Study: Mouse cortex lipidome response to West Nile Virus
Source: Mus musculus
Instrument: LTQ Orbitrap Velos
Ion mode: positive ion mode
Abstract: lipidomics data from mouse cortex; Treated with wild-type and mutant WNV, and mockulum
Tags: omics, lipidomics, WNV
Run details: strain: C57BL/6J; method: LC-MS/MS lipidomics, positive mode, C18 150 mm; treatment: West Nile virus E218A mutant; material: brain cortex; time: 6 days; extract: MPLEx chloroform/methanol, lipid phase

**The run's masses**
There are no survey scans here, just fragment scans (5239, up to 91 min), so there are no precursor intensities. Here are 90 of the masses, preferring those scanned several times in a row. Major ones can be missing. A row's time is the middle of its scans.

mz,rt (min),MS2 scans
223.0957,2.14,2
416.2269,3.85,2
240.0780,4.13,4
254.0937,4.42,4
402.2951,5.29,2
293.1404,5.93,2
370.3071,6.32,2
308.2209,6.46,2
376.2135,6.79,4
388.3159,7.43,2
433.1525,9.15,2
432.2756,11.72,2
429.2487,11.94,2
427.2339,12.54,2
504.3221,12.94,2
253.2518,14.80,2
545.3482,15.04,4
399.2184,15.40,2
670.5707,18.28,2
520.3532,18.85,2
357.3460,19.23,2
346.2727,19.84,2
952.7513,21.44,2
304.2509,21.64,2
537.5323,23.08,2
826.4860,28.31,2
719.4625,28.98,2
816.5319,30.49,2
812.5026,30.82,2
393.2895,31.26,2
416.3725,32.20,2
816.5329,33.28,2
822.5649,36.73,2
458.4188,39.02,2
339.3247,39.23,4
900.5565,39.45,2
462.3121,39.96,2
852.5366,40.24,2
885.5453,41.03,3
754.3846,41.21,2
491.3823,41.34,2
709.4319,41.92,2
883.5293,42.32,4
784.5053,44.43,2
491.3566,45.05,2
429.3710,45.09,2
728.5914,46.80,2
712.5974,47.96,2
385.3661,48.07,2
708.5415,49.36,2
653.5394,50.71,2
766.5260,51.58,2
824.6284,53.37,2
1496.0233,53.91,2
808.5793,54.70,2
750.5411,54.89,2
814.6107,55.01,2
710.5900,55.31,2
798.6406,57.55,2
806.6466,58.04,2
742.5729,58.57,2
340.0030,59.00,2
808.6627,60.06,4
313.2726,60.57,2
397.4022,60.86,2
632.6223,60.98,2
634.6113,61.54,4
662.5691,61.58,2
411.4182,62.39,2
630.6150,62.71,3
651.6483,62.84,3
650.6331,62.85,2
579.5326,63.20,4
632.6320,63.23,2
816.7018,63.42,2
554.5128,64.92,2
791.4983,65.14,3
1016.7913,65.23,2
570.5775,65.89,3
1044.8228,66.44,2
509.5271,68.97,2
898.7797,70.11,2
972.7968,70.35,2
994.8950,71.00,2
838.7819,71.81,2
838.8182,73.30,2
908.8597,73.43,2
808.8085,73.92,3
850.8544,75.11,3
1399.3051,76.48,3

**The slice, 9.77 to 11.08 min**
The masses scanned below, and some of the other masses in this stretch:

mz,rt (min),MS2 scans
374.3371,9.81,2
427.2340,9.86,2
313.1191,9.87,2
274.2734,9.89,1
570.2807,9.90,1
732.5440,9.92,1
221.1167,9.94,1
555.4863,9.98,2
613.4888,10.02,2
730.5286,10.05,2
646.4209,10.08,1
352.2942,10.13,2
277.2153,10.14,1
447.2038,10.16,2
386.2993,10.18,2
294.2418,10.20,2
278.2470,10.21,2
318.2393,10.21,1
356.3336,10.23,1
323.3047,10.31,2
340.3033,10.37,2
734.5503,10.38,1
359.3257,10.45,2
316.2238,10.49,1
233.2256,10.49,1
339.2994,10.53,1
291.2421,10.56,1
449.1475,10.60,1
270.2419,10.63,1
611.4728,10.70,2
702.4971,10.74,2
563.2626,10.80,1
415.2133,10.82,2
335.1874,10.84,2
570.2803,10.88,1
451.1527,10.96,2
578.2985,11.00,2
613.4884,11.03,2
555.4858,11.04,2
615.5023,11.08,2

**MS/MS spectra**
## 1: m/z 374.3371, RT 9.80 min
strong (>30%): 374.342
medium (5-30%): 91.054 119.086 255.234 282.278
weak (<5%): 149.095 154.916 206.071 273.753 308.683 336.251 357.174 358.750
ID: Low-mass fragments fit 119.086 C9H11+, 91.054 C7H7+. Often a marker: 91.054 (benzyl or tropylium); isomers are possible.

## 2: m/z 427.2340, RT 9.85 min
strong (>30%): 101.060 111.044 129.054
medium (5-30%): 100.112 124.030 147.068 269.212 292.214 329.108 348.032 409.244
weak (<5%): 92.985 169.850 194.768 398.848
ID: Low-mass fragments fit 129.054 C6H9O3+, 111.044 C6H7O2+, 101.060 C5H9O2+, 100.112 C6H14N+.

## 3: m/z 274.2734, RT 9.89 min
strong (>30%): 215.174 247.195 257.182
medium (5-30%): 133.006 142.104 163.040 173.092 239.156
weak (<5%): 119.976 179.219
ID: Ion formula probably C16H36NO2+. Much of the strong signal is not assigned to this ion.

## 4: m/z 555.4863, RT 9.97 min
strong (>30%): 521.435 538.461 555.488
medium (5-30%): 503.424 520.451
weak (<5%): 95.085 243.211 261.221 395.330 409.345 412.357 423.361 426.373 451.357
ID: Ion formula probably C36H63N2O2+. A better scan would help confirm this.

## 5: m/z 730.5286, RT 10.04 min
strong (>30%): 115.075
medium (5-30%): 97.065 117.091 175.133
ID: C36H76NO13+; most likely C36H72O13 as [M+NH4]+. No structure assigned. Estimated probability 0.77.
Peak assignments: 97.065: C6H9O+ | 115.075: C6H11O2+ | 117.091: C6H13O2+ | 175.133: C9H19O3+
Candidates for C36H72O13 [M+NH4]+, with the chance of each: CC(O)COC(C)COC(C)COC(C)COC(C)COC(C)COC(C)COC(C)COC(C)COC(C)COC(C)COCC1CO1 (in silico), p=0.11 | something else, p=0.89

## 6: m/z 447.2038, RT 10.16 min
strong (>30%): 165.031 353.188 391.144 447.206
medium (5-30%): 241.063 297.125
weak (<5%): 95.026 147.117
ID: Tentative formulas, best first: C21H37O6P2+, score 0.31. Losses from the precursor: C4H8 to 391.144.

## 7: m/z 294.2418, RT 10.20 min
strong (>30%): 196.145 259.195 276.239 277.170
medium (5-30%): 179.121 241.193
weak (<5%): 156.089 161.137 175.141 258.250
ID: The ion is C18H32NO2+. A better scan would help confirm this. Much of the strong signal is not assigned to this ion.

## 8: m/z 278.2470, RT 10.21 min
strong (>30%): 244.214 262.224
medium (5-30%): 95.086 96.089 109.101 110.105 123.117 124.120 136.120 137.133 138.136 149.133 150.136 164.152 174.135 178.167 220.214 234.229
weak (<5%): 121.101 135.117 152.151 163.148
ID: The ion is C18H32NO+. A better scan would help confirm this. Much of the strong signal is not assigned to this ion.

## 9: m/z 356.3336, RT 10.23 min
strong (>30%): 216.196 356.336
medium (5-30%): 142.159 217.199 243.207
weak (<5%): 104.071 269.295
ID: Low-mass fragments fit 142.159 C9H20N+, 104.071 C4H10NO2+.

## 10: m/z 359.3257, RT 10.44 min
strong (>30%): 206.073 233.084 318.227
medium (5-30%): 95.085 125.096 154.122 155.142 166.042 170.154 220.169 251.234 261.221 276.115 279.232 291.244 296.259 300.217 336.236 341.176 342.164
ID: Low-mass fragments fit 170.154 C10H20NO+, 154.122 C9H16NO+, 125.096 C8H13O+, 95.085 C7H11+.

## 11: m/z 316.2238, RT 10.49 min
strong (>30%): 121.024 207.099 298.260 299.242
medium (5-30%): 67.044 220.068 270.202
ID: The ion is C18H31NNaO2+. Another ion of the same compound would help confirm this.

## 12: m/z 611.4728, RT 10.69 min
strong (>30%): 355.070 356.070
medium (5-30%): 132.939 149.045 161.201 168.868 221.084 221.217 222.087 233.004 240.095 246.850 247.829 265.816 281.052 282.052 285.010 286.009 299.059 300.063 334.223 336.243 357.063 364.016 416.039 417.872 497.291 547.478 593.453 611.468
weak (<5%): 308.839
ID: Reads as siloxane background ion. Estimated probability 0.95.

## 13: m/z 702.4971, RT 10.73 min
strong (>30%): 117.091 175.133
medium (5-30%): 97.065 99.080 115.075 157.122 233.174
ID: Tentative formulas, best first: C34H72NO13+, score 0.36. Low-mass fragments fit 117.091 C6H13O2+, 115.075 C6H11O2+, 99.080 C6H11O+, 97.065 C6H9O+.

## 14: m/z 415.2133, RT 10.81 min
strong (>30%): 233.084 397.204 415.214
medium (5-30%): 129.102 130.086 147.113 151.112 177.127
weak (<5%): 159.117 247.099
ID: Ion formula probably C24H32ClN2O2+. Estimated probability 0.53.
Peak assignments: 129.102: C6H13N2O+ | 130.086: C6H12NO2+ | 147.113: C6H15N2O2+ | 151.112: C10H15O+ | 159.117: C12H15+ | 177.127: C12H17O+ | 233.084: C13H14ClN2+ | 247.099: C14H16ClN2+ | 397.204: C24H30ClN2O+ (H2O lost) | 415.214: C24H32ClN2O2+ precursor

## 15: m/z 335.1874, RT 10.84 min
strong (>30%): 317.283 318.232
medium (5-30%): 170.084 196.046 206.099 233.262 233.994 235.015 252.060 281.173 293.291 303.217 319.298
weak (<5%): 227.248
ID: The ion is C19H28ClN2O+. A better scan would help confirm this. Much of the strong signal is not assigned to this ion.

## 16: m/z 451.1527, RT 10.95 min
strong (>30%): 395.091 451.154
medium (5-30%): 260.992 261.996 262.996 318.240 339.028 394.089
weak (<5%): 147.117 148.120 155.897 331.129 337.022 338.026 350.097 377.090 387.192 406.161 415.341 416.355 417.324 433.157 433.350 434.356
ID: Losses from the precursor: C4H8 to 395.091. Low-mass fragments fit 147.117 C11H15+.

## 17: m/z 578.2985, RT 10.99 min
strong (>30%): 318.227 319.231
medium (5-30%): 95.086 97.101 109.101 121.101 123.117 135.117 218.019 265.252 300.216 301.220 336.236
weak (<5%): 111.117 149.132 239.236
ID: Tentative formulas, best first: C27H48NO10S+, score 0.26. Low-mass fragments fit 135.117 C10H15+, 123.117 C9H15+, 121.101 C9H13+, 109.101 C8H13+, 97.101 C7H13+, 95.086 C7H11+.

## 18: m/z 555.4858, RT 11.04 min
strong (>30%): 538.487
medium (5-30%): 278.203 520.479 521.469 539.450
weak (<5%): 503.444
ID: Ion formula probably C36H63N2O2+. Another ion of the same compound would help confirm this. Estimated probability 0.54.
Peak assignments: 278.203: C21H26+• | 538.487: C36H62N2O+•

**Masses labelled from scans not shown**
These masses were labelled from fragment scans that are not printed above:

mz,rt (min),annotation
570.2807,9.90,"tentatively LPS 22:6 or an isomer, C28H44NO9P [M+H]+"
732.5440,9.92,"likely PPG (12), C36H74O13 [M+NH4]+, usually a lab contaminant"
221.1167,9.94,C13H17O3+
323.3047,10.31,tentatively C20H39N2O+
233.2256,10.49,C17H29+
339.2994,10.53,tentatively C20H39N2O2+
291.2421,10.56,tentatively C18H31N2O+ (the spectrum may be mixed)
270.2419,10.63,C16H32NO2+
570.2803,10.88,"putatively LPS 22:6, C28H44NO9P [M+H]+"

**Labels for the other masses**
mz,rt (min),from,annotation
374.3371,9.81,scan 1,no label
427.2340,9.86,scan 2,no label
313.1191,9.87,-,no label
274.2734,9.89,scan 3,tentatively C16H36NO2+ (the spectrum may be mixed)
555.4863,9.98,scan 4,tentatively C36H63N2O2+
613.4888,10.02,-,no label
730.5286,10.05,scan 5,probably C36H72O13 [M+NH4]+
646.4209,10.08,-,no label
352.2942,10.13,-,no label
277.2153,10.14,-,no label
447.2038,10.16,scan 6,no label
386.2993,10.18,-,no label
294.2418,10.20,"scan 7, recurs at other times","probably C18H32NO2+ (the spectrum may be mixed) (perhaps background, or a peak's tail)"
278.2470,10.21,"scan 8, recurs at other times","probably C18H32NO+ (the spectrum may be mixed) (perhaps background, or a peak's tail)"
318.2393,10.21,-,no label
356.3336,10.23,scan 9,no label
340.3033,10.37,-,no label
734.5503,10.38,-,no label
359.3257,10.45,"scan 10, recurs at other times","no label (perhaps background, or a peak's tail)"
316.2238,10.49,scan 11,probably C18H31NNaO2+
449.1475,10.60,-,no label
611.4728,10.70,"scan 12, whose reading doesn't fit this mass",no label
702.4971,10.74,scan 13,no label
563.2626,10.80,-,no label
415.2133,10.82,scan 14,tentatively C24H32ClN2O2+
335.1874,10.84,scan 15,probably C19H28ClN2O+ (the spectrum may be mixed)
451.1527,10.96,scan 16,no label
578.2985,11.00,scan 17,no label
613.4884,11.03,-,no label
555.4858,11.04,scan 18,tentatively C36H63N2O2+
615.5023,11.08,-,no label